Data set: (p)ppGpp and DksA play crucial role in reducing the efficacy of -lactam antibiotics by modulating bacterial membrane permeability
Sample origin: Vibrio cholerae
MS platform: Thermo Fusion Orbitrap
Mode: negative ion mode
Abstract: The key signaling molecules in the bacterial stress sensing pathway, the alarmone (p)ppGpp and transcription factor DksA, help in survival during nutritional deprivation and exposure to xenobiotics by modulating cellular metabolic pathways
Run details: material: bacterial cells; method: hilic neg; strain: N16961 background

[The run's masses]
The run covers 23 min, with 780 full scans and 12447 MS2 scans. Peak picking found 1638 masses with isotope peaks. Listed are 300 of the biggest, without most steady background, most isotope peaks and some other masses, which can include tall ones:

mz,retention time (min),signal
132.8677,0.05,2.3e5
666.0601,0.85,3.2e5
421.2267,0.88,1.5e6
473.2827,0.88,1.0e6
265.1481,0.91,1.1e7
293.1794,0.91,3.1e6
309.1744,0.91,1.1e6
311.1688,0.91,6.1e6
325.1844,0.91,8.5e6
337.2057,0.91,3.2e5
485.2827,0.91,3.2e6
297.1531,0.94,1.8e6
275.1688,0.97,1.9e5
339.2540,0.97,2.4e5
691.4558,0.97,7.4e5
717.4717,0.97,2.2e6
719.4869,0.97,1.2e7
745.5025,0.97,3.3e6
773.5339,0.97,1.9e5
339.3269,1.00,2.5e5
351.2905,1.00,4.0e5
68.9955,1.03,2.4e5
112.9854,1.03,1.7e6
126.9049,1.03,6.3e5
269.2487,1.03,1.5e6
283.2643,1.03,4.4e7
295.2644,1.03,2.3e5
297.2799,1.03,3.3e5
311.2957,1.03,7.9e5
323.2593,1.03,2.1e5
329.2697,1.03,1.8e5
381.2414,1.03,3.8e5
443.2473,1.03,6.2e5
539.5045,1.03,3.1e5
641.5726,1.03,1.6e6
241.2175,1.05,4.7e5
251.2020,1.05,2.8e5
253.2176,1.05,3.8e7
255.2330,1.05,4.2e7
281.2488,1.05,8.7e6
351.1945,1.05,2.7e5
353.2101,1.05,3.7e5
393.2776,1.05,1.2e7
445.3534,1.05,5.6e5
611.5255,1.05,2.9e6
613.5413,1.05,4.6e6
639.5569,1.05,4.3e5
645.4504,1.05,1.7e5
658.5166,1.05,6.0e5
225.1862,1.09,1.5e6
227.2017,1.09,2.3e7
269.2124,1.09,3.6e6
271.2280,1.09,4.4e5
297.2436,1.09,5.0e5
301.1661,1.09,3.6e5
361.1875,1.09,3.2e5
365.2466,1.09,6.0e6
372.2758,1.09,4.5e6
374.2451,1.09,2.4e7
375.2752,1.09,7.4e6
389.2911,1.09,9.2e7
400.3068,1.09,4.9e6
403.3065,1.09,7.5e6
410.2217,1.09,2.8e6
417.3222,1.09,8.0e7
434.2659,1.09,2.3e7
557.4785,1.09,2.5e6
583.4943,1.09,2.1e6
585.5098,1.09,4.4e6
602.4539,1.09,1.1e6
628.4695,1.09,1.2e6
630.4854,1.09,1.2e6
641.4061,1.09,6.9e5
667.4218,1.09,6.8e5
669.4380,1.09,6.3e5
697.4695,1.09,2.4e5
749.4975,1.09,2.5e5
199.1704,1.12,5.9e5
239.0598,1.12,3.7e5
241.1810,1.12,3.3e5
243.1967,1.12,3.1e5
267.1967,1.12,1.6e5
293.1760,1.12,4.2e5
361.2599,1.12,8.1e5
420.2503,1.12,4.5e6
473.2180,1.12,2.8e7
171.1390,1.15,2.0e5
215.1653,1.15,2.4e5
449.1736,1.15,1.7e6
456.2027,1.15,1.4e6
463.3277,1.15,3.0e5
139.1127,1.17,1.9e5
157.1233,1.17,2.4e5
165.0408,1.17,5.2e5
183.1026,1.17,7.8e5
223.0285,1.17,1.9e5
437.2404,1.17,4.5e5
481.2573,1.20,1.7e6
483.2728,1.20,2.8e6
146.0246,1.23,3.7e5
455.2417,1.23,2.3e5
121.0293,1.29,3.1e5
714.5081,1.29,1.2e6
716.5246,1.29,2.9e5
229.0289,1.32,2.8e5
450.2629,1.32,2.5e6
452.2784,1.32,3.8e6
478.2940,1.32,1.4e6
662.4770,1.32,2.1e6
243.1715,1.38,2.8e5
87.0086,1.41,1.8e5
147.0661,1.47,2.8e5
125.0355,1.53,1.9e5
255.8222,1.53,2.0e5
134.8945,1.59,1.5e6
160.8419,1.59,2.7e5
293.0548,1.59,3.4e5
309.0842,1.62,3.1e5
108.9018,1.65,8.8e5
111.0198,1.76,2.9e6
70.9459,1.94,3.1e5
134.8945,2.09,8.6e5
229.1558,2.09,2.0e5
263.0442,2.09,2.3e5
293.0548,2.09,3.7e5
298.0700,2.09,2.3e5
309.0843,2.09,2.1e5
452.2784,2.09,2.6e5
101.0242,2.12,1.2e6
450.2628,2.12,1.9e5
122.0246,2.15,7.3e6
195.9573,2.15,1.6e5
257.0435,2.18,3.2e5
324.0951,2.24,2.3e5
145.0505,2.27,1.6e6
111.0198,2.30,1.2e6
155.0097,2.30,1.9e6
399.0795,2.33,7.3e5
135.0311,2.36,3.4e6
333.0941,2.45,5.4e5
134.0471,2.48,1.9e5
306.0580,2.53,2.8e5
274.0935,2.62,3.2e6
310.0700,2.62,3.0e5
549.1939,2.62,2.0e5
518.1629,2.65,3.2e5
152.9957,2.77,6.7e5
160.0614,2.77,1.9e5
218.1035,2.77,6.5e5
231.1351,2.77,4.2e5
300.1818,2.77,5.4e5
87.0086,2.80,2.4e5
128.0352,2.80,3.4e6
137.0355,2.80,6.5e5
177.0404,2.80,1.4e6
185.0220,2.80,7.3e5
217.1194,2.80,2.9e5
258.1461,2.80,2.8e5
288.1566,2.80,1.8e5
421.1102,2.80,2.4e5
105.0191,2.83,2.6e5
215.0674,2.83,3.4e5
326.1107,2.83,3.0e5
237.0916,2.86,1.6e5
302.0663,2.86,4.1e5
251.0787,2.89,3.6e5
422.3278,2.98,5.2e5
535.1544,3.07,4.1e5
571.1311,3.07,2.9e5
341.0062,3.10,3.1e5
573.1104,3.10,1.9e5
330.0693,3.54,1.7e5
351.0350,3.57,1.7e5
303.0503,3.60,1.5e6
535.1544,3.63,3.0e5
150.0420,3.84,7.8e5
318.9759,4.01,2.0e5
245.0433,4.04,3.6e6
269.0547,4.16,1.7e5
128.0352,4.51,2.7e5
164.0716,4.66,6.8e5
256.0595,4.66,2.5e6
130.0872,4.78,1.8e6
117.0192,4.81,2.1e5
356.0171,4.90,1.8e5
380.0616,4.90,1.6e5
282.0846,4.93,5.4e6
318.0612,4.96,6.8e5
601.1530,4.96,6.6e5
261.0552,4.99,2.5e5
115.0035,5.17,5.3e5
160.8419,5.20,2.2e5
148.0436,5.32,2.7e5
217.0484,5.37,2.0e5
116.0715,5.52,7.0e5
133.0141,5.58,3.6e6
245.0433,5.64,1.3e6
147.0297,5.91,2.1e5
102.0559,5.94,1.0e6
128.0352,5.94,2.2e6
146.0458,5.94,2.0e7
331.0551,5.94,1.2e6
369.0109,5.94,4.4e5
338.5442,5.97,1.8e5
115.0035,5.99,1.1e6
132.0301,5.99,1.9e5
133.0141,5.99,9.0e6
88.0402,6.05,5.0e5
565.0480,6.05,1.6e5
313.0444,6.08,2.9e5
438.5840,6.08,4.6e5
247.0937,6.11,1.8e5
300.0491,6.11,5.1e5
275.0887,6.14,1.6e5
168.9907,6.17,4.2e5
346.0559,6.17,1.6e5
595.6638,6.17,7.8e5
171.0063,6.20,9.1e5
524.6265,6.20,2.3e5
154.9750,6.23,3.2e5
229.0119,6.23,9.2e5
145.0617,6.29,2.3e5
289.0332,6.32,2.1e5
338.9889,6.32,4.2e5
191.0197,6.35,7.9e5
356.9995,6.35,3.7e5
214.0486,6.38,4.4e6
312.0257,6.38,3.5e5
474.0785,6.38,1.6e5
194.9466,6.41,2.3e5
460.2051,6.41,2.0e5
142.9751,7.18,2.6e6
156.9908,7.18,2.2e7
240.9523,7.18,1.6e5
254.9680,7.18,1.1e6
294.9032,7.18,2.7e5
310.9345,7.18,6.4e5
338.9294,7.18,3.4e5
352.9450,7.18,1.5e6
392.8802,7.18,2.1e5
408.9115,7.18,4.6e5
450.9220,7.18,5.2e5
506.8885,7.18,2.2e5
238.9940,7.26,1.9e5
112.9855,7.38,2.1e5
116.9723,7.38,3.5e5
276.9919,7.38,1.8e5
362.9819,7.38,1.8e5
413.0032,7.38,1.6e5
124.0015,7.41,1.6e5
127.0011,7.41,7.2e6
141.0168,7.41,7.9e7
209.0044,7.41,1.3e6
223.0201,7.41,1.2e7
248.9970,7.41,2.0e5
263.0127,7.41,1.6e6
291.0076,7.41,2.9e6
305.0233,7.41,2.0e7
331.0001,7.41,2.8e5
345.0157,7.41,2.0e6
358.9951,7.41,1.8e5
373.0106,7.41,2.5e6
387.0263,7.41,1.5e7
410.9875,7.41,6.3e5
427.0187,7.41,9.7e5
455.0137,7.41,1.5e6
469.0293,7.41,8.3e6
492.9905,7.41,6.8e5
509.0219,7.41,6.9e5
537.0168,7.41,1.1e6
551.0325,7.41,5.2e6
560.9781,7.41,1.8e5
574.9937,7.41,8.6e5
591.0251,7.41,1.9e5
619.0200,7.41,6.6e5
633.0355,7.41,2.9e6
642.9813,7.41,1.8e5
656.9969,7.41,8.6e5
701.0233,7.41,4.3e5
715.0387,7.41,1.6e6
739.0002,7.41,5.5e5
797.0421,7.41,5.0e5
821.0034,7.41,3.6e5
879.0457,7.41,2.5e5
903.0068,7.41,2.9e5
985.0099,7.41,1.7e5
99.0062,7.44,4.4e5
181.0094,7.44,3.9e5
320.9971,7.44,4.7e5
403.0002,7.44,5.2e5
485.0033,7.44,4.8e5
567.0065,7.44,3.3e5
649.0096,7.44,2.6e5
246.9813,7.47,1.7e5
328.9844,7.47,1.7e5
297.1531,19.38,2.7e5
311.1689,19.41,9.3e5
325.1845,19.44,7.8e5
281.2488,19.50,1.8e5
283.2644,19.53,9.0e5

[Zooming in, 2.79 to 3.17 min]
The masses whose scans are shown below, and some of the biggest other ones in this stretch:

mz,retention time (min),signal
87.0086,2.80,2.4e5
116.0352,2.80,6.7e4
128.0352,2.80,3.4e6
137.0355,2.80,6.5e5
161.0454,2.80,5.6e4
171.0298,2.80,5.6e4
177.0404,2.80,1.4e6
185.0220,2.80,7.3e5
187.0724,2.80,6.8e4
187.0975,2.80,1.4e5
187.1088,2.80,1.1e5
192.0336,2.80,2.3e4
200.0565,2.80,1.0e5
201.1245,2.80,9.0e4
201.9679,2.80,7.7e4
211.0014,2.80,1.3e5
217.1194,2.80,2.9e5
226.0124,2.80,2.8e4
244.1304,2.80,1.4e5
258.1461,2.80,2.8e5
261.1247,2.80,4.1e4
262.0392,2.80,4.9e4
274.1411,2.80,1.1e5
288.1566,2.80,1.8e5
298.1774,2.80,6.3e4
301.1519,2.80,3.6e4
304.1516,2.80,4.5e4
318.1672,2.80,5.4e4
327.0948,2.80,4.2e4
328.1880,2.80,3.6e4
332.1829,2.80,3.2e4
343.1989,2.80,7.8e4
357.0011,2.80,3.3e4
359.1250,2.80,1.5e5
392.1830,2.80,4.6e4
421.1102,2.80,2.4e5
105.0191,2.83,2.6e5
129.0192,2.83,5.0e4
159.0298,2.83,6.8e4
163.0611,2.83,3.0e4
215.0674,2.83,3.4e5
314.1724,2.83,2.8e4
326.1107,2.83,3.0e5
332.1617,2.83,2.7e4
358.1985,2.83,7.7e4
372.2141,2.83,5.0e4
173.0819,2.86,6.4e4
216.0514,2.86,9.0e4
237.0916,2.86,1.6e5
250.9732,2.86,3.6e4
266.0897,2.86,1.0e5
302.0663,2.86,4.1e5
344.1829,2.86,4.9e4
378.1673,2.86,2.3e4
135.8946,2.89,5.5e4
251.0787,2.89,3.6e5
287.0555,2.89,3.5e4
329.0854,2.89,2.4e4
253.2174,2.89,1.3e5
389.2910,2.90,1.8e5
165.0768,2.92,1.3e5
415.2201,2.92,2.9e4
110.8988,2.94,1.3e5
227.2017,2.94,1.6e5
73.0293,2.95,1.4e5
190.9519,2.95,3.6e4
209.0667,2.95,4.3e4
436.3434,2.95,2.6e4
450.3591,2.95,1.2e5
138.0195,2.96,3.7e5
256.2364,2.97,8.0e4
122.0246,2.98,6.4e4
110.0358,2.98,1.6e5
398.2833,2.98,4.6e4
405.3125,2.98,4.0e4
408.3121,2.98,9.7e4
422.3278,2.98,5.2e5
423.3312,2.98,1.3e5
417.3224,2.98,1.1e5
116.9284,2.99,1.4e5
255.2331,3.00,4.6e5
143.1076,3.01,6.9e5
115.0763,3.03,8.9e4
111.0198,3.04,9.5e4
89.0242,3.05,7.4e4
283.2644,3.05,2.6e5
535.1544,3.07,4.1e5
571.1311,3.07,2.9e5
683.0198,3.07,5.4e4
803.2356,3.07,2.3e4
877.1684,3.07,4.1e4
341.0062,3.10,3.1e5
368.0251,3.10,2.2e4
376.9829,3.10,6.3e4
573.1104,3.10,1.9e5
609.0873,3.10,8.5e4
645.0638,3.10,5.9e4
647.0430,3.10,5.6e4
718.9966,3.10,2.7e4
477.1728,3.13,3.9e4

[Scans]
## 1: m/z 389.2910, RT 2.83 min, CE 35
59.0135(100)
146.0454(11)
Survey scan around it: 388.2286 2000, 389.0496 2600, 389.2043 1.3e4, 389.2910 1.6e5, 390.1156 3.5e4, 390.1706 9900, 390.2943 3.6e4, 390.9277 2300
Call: The ion is C21H41O6-. A better scan would help confirm this. Confidence 0.94.
Annotated peaks:
- 59.0135: C2H3O2-

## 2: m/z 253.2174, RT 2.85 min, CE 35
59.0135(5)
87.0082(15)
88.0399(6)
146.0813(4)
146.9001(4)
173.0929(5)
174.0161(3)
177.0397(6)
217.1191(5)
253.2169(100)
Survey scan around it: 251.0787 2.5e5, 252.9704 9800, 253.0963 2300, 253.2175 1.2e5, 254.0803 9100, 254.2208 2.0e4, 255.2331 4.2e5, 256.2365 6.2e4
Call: Best ion formula, uncertain: C16H29O2-.

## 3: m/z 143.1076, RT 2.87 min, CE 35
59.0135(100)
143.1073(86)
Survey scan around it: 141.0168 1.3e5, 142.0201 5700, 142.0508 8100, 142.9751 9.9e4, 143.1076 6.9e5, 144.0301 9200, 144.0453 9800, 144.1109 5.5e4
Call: Ion C8H15O2-, likely [M-H]- of C8H16O2; structure open. Confidence 0.79.
Ranked candidates for C8H16O2 [M-H]-:
- Hexyl acetate, CCCCCCOC(C)=O, p=0.09
- octanoate, CCCCCCCC(=O)O, p=0.09
- not listed, p=0.82
Annotated peaks:
- 59.0135: C2H3O2-
- 143.1073: C8H15O2- (precursor)

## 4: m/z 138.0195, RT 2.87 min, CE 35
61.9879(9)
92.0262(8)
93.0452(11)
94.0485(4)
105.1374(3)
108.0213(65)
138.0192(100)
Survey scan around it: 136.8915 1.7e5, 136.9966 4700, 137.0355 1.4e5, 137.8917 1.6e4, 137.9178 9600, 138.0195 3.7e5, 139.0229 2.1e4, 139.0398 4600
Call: The ion is C6H4NO3-.

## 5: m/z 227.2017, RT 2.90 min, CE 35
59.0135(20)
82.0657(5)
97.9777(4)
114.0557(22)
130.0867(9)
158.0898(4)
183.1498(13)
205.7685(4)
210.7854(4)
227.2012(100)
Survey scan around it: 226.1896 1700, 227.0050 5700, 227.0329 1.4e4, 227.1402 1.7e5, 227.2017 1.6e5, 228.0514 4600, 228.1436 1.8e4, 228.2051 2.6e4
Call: Ion C14H27O2-, likely [M-H]- of C14H28O2; structure open. The spectrum may be mixed.

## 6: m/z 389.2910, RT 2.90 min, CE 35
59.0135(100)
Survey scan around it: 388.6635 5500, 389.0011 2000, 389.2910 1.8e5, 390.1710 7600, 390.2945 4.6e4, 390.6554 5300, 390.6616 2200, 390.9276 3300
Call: Best ion formula, uncertain: C21H41O6-. Confidence 0.84.
Annotated peaks:
- 59.0135: C2H3O2-

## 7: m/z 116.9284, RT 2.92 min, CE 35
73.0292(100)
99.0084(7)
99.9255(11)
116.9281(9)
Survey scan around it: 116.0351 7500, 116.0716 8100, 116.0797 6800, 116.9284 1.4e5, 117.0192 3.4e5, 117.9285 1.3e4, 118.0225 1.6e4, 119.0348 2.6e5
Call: No annotation. The spectrum may be mixed.

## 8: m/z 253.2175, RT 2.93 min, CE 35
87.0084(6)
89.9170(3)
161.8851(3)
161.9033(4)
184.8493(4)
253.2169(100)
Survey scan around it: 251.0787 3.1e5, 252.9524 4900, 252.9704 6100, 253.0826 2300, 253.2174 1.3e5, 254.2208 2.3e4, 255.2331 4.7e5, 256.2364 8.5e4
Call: Best ion formula, uncertain: C16H29O2-.

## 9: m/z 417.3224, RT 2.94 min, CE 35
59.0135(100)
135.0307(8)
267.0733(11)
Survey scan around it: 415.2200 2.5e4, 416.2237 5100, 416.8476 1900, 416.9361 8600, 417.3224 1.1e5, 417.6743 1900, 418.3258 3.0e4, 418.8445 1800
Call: The ion is C23H45O6-. A better scan would help confirm this. Confidence 0.91.
Annotated peaks:
- 59.0135: C2H3O2-

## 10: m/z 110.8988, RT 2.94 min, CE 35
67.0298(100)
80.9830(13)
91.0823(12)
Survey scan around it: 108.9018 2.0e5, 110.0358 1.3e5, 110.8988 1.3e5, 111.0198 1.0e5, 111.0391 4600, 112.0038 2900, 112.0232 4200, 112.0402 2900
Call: Reads as inorganic or metal-containing ion. A better scan would help confirm this. Confidence 0.78.

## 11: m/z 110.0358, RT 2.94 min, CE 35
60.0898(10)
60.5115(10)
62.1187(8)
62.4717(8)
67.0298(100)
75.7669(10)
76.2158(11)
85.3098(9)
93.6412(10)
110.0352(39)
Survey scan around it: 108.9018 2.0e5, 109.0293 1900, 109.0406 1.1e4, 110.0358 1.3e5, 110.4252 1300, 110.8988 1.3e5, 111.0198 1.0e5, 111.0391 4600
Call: Ion C4H4N3O-, likely [M-H]- of C4H5N3O; structure open. A better scan would help confirm this. Confidence 0.90.
Ranked candidates for C4H5N3O [M-H]-:
- Cytosine, N=c1ccnc(O)[nH]1, p=0.13
- Isocytosine, Nc1nc(=O)cc[nH]1, p=0.06
- not listed, p=0.81
Annotated peaks:
- 67.0298: C3H3N2-
- 110.0352: C4H4N3O- (precursor)

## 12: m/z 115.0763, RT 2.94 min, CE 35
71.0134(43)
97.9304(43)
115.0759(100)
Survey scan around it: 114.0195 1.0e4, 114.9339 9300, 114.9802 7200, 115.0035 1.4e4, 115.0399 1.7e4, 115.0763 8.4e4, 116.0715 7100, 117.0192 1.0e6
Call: Best ion formula, uncertain: C6H11O2-. A better scan would help confirm this. Confidence 0.88.
Annotated peaks:
- 71.0134: C3H3O2-
- 115.0759: C6H11O2- (precursor)

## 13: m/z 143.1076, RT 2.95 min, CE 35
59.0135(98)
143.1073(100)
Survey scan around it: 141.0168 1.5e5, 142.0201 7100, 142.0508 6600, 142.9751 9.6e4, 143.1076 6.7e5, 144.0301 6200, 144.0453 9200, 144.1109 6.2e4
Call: Ion C8H15O2-, likely [M-H]- of C8H16O2; structure open. Confidence 0.82.
Ranked candidates for C8H16O2 [M-H]-:
- Hexyl acetate, CCCCCCOC(C)=O, p=0.25
- not listed, p=0.75
Annotated peaks:
- 59.0135: C2H3O2-
- 143.1073: C8H15O2- (precursor)

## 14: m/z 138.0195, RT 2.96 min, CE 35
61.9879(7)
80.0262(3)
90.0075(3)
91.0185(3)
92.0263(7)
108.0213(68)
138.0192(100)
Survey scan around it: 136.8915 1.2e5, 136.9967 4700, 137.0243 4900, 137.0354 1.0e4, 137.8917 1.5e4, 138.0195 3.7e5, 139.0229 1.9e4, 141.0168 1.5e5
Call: The ion is C6H4NO3-.

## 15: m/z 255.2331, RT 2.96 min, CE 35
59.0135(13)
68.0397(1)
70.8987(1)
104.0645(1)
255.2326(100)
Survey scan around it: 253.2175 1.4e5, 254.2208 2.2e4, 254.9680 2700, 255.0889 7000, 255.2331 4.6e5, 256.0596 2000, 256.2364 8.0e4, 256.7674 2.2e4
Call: Ion C16H31O2-, likely [M-H]- of C16H32O2; structure open. Confidence 0.81.
Ranked candidates for C16H32O2 [M-H]-:
- tetradecan-2-yl acetate, CCCCCCCCCCCCC(C)OC(C)=O, p=0.09
- tetradecan-6-yl acetate, CCCCCCCCC(CCCCC)OC(C)=O, p=0.08
- tetradecan-7-yl acetate, CCCCCCCC(CCCCCC)OC(C)=O, p=0.07
- not listed, p=0.76
Annotated peaks:
- 59.0135: C2H3O2-
- 255.2326: C16H31O2- (precursor)

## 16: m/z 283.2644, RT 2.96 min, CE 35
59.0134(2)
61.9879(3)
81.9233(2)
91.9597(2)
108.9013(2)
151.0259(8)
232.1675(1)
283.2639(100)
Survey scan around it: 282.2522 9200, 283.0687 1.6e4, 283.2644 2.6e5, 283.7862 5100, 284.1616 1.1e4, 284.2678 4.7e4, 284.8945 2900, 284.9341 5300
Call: Best ion formula, uncertain: C18H35O2-.

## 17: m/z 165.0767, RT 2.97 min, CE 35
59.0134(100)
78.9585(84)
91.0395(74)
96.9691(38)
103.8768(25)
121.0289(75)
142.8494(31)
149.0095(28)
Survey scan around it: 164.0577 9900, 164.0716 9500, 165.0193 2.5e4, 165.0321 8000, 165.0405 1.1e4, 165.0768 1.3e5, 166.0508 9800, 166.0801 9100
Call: Best ion formula, uncertain: C6H13O5-. A better scan would help confirm this. Some main peaks are unassigned, so the spectrum may be mixed.

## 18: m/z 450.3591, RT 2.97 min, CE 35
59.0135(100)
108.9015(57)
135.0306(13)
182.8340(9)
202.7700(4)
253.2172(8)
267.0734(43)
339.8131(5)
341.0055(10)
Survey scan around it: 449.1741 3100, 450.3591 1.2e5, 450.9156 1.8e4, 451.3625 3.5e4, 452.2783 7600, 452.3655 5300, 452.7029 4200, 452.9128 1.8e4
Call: The ion is C27H48NO4-. A better scan would help confirm this. Some main peaks are unassigned, so the spectrum may be mixed.

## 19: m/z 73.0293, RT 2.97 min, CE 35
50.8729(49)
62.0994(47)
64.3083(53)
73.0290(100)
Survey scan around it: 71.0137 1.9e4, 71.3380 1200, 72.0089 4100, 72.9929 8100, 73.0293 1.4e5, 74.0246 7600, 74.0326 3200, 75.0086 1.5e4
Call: Best ion formula, uncertain: C3H5O2-. May be an in-source fragment. Some main peaks are unassigned, so the spectrum may be mixed.

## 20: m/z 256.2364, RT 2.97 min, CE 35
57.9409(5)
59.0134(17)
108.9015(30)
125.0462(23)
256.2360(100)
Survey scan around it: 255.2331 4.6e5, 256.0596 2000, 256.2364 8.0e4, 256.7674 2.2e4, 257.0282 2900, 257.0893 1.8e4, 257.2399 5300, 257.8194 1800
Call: The ion is C16H31O2-. What was isolated is the M+1 isotope of that ion.

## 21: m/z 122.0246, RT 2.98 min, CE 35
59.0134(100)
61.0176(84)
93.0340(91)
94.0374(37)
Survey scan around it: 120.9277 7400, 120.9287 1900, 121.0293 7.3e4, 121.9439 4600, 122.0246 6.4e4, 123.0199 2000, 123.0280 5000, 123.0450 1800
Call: Best ion formula, uncertain: C6H4NO2-. A better scan would help confirm this.

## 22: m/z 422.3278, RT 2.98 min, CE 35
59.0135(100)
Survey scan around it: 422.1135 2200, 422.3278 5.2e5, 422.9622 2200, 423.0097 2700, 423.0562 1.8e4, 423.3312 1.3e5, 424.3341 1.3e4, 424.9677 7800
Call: Best ion formula, uncertain: C25H44NO4-. A better scan would help confirm this. Confidence 0.84.
Annotated peaks:
- 59.0135: C2H3O2-

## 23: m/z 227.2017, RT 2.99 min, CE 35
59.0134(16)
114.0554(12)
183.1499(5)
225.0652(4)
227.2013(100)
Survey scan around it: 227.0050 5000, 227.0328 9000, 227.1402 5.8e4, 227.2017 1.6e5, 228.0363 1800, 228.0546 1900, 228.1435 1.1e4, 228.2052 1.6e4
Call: The ion is C14H27O2-.

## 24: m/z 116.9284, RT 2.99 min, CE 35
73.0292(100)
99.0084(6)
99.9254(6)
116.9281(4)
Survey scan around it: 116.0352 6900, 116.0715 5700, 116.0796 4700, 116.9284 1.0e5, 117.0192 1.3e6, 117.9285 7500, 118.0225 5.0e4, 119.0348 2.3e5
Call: Unassigned. The spectrum may be mixed.

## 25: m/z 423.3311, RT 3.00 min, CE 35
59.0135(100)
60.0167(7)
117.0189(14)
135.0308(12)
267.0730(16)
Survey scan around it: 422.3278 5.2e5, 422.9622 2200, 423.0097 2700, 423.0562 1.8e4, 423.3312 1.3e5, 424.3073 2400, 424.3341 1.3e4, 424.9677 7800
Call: Best ion formula, uncertain: C25H44NO4-. What was isolated is the M+1 isotope of that ion. Confidence 0.83.

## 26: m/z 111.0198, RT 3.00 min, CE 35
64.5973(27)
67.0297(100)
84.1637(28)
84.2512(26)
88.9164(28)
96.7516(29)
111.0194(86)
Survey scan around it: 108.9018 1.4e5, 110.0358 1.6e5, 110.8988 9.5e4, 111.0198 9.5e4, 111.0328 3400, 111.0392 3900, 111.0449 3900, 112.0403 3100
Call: The ion is C4H3N2O2-. A better scan would help confirm this. The spectrum may be mixed.

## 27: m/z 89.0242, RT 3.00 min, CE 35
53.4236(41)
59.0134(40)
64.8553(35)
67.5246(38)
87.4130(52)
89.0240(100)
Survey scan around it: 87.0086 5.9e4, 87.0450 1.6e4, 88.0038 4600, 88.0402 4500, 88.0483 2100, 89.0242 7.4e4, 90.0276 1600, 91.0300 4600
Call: The ion is C3H5O3-. A better scan would help confirm this.

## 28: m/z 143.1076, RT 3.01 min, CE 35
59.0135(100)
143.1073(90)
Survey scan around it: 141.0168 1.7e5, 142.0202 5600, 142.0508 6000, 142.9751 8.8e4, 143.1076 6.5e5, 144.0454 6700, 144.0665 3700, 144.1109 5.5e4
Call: Ion C8H15O2-, likely [M-H]- of C8H16O2; structure open. A better scan would help confirm this. Confidence 0.76.
Ranked candidates for C8H16O2 [M-H]-:
- Hexyl acetate, CCCCCCOC(C)=O, p=0.22
- not listed, p=0.78
Annotated peaks:
- 59.0135: C2H3O2-
- 143.1073: C8H15O2- (precursor)

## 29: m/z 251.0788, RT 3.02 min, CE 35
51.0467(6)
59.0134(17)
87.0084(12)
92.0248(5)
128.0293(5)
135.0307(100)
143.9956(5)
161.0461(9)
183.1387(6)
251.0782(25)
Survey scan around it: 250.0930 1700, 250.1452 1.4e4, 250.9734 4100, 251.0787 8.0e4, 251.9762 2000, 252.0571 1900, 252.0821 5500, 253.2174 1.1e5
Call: Likely Deoxyinosine, O=c1[nH]cnc2c1ncn2C1CC(O)C(CO)O1 (C10H12N4O4, [M-H]-). Confidence 0.74. Class: Purine nucleosides.
Ranked candidates for C10H12N4O4 [M-H]-:
- Deoxyinosine, O=c1[nH]cnc2c1ncn2C1CC(O)C(CO)O1, p=0.74
- not listed, p=0.26
Annotated peaks:
- 59.0134: C2H3O2-
- 87.0084: C3H3O3-
- 92.0248: C4H2N3-
- 135.0307: C5H3N4O- from *n1cnc2c(=O)[nH]cnc21
- 161.0461: C7H5N4O-
- 251.0782: C10H11N4O4- (precursor)

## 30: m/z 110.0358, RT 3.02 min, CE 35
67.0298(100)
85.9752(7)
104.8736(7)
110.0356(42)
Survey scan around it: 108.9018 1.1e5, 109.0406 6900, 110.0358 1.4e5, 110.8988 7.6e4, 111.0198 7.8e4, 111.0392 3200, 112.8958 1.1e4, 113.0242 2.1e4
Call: Ion C4H4N3O-, likely [M-H]- of C4H5N3O; structure open. A better scan would help confirm this. Confidence 0.90.
Ranked candidates for C4H5N3O [M-H]-:
- Cytosine, N=c1ccnc(O)[nH]1, p=0.13
- Isocytosine, Nc1nc(=O)cc[nH]1, p=0.06
- not listed, p=0.81
Annotated peaks:
- 67.0298: C3H3N2-
- 110.0356: C4H4N3O- (precursor)

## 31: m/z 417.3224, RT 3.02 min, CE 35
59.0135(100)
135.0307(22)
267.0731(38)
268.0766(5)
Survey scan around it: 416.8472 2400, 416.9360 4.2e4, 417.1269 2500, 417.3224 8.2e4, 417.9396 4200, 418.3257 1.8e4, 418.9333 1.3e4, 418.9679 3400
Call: No annotation.

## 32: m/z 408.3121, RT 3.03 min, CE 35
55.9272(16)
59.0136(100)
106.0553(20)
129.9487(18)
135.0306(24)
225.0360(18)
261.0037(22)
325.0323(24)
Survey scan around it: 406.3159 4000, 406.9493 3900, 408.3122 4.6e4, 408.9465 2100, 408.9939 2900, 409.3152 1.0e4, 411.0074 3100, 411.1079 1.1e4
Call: Appears at about the same time as scan 22, and the two masses fit one molecule, C23H41NO2, as [M+CH3COO]- there and [M+HCOO]- here. That would make the ion C24H42NO4-.

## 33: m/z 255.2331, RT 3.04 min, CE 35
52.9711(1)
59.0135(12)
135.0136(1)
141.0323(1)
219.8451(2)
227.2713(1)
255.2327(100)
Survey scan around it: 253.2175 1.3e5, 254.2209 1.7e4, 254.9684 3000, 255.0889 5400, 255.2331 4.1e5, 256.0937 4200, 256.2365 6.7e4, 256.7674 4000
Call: Best ion formula, uncertain: C16H31O2-. Confidence 0.82.
Ranked candidates for C16H32O2 [M-H]-:
- tetradecan-2-yl acetate, CCCCCCCCCCCCC(C)OC(C)=O, p=0.10
- Tetradecyl acetate, CCCCCCCCCCCCCCOC(C)=O, p=0.06
- tetradecan-6-yl acetate, CCCCCCCCC(CCCCC)OC(C)=O, p=0.05
- tetradecan-7-yl acetate, CCCCCCCC(CCCCCC)OC(C)=O, p=0.05
- not listed, p=0.74
Annotated peaks:
- 59.0135: C2H3O2-
- 255.2327: C16H31O2- (precursor)

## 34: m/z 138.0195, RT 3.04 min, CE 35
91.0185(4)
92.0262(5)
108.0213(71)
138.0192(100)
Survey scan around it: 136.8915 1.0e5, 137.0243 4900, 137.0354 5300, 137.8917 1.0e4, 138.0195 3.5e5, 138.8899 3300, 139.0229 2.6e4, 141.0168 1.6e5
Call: Ion C6H4NO3-, likely [M-H]- of C6H5NO3; structure open.

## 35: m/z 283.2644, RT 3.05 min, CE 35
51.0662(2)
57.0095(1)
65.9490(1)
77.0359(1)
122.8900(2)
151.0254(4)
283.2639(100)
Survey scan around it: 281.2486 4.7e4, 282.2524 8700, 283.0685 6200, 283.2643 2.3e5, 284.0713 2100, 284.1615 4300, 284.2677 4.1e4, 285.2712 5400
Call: Best ion formula, uncertain: C18H35O2-.

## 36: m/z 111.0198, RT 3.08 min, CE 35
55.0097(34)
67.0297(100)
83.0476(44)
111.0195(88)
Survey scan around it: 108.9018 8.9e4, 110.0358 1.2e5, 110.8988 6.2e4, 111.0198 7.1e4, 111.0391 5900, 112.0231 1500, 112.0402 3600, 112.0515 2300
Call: Ion C4H3N2O2-, likely [M-H]- of C4H4N2O2; structure open. A better scan would help confirm this. Confidence 0.91. The spectrum may be mixed.
Ranked candidates for C4H4N2O2 [M-H]-:
- Uracil, O=c1cc[nH]c(=O)[nH]1, p=0.23
- 3H-imidazole-4-carboxylic acid, O=C(O)c1c[nH]cn1, p=0.08
- 1H-pyrazole-5-carboxylic acid, O=C(O)c1cc[nH]n1, p=0.06
- not listed, p=0.63
Annotated peaks:
- 67.0297: C3H3N2-
- 111.0195: C4H3N2O2- (precursor)

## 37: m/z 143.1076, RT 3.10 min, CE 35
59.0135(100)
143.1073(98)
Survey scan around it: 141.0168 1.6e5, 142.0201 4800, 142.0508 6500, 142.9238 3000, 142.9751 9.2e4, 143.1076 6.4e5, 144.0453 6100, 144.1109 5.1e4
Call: Ion C8H15O2-, likely [M-H]- of C8H16O2; structure open. Confidence 0.74.
Ranked candidates for C8H16O2 [M-H]-:
- Hexyl acetate, CCCCCCOC(C)=O, p=0.25
- not listed, p=0.75
Annotated peaks:
- 59.0135: C2H3O2-
- 143.1073: C8H15O2- (precursor)

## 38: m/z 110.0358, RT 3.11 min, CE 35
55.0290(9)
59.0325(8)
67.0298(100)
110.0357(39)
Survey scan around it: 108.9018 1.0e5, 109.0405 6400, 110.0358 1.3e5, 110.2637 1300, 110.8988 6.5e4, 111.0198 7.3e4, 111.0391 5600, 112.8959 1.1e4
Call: Ion C4H4N3O-, likely [M-H]- of C4H5N3O; structure open. A better scan would help confirm this. Confidence 0.90.
Ranked candidates for C4H5N3O [M-H]-:
- Cytosine, N=c1ccnc(O)[nH]1, p=0.13
- Isocytosine, Nc1nc(=O)cc[nH]1, p=0.06
- not listed, p=0.81
Annotated peaks:
- 67.0298: C3H3N2-
- 110.0357: C4H4N3O- (precursor)

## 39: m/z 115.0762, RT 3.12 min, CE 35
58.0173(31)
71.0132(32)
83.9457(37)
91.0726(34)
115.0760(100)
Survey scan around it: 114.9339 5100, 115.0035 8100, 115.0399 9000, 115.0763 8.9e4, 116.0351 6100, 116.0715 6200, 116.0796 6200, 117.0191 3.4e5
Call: The ion is C6H11O2-. A better scan would help confirm this.

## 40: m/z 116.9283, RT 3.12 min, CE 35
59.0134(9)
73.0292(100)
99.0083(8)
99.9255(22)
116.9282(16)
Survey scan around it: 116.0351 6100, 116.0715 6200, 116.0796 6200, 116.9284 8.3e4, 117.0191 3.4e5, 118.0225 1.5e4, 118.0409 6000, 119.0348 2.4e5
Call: No annotation. The spectrum may be mixed.

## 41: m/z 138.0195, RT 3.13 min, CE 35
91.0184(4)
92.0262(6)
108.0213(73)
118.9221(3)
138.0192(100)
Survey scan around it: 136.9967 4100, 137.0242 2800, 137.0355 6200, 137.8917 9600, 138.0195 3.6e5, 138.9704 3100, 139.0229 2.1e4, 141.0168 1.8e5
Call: Ion C6H4NO3-, likely [M-H]- of C6H5NO3; structure open.

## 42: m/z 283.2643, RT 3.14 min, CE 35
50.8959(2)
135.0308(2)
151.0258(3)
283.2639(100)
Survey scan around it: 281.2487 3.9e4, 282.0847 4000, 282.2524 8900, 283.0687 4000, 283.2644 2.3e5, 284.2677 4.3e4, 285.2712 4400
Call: Best ion formula, uncertain: C18H35O2-.

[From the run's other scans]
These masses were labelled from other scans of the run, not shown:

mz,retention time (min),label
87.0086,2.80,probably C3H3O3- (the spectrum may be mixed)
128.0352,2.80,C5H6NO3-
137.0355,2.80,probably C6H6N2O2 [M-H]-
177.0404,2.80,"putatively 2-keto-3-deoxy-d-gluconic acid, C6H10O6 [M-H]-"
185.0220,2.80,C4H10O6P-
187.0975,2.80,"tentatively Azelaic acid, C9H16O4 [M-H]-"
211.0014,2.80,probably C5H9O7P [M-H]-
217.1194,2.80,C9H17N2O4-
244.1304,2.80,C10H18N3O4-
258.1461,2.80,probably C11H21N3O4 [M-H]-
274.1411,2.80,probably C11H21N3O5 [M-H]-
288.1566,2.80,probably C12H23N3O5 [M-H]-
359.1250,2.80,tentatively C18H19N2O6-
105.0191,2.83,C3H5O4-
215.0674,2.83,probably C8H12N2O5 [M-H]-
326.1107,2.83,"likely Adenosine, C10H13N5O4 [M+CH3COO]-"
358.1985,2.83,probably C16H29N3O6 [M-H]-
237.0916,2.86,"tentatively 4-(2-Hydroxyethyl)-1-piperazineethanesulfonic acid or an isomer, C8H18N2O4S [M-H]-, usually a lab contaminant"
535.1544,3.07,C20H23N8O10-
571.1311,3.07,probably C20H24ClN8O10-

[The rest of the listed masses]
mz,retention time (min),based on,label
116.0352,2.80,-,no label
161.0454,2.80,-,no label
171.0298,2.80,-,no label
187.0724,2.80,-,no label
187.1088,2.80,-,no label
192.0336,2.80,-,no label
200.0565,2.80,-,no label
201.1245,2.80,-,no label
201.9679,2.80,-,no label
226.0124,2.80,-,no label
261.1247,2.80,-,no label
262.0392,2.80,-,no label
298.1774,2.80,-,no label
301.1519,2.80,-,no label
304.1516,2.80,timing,probably [M+HCOO]- of the molecule that gives 258.1461 (C11H21N3O4)
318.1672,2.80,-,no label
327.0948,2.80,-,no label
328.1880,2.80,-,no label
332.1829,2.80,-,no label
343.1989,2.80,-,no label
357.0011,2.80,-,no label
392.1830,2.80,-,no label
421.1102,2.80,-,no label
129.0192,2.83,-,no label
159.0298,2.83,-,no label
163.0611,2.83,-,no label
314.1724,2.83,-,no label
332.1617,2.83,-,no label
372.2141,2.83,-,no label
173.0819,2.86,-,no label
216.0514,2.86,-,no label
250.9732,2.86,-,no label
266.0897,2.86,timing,probably [M-H]- of the molecule that gives 326.1107 (likely Adenosine)
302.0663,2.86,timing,probably [M+Cl]- of the molecule that gives 326.1107 (likely Adenosine)
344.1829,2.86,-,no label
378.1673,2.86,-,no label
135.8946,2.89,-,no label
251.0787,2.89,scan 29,"likely Deoxyinosine, C10H12N4O4 [M-H]-"
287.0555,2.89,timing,probably [M+Cl]- of the molecule that gives 251.0787 (likely Deoxyinosine)
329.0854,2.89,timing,probably [M+NO3]- of the molecule that gives 326.1107 (likely Adenosine)
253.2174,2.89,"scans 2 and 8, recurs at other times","tentatively C16H29O2- (perhaps background, or a peak's tail)"
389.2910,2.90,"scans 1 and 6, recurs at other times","probably C21H41O6- (perhaps background, or a peak's tail)"
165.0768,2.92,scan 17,tentatively C6H13O5- (the spectrum may be mixed)
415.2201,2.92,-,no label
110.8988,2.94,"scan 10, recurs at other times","probably an inorganic or metal-containing ion (perhaps background, or a peak's tail)"
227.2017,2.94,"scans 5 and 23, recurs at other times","probably C14H28O2 [M-H]- (the spectrum may be mixed) (perhaps background, or a peak's tail)"
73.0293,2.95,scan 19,tentatively C3H5O2- (the spectrum may be mixed)
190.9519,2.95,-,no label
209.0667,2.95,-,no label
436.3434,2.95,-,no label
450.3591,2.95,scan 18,probably C27H48NO4- (the spectrum may be mixed)
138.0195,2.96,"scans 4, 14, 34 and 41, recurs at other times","probably C6H5NO3 [M-H]- (perhaps background, or a peak's tail)"
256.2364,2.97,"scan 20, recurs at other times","perhaps an isotope peak of C16H31O2- (perhaps background, or a peak's tail)"
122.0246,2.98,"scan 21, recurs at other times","tentatively C6H4NO2- (perhaps background, or a peak's tail)"
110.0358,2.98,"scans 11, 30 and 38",probably C4H5N3O [M-H]-
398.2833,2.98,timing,probably [M+Cl]- of the molecule that gives 422.3278 (tentatively C23H41NO2)
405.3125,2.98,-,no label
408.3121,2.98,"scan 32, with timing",probably [M+HCOO]- of the molecule that gives 422.3278 (tentatively C23H41NO2)
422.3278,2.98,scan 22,"tentatively C25H44NO4-, which with 408.3121 and 398.2833 fits [M+CH3COO]- of C23H41NO2"
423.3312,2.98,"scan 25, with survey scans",probably an isotope peak of 422.3278
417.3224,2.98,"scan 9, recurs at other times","probably C23H45O6- (perhaps background, or a peak's tail)"
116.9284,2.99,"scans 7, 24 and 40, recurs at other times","no label (perhaps background, or a peak's tail)"
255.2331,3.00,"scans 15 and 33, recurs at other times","probably C16H32O2 [M-H]- (perhaps background, or a peak's tail)"
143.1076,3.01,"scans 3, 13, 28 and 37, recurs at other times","probably C8H16O2 [M-H]- (perhaps background, or a peak's tail)"
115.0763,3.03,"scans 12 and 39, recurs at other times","tentatively C6H11O2- (perhaps background, or a peak's tail)"
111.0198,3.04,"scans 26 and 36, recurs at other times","probably C4H4N2O2 [M-H]- (the spectrum may be mixed) (perhaps background, or a peak's tail)"
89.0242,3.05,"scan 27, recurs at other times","probably C3H5O3- (perhaps background, or a peak's tail)"
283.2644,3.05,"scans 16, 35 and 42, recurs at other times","tentatively C18H35O2- (perhaps background, or a peak's tail)"
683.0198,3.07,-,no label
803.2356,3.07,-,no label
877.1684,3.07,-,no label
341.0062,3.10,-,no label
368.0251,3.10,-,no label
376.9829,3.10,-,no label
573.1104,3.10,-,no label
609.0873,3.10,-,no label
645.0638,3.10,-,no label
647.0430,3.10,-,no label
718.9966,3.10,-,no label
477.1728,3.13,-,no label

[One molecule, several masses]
- At 2.80 min, 2 masses probably come from one molecule, C11H21N3O4: 258.1461 [M-H]- and 304.1516 [M+HCOO]-.
- At 2.83 min, 4 masses probably come from one molecule, likely Adenosine (C10H13N5O4): 326.1107 [M+CH3COO]-, 266.0897 [M-H]-, 302.0663 [M+Cl]- and 329.0854 [M+NO3]-.
- At 2.89 min, 2 masses probably come from one molecule, likely Deoxyinosine (C10H12N4O4): 251.0787 [M-H]- and 287.0555 [M+Cl]-.
- At 2.98 min, 3 masses probably come from one molecule, C23H41NO2: 422.3278 [M+CH3COO]-, 408.3121 [M+HCOO]- and 398.2833 [M+Cl]-.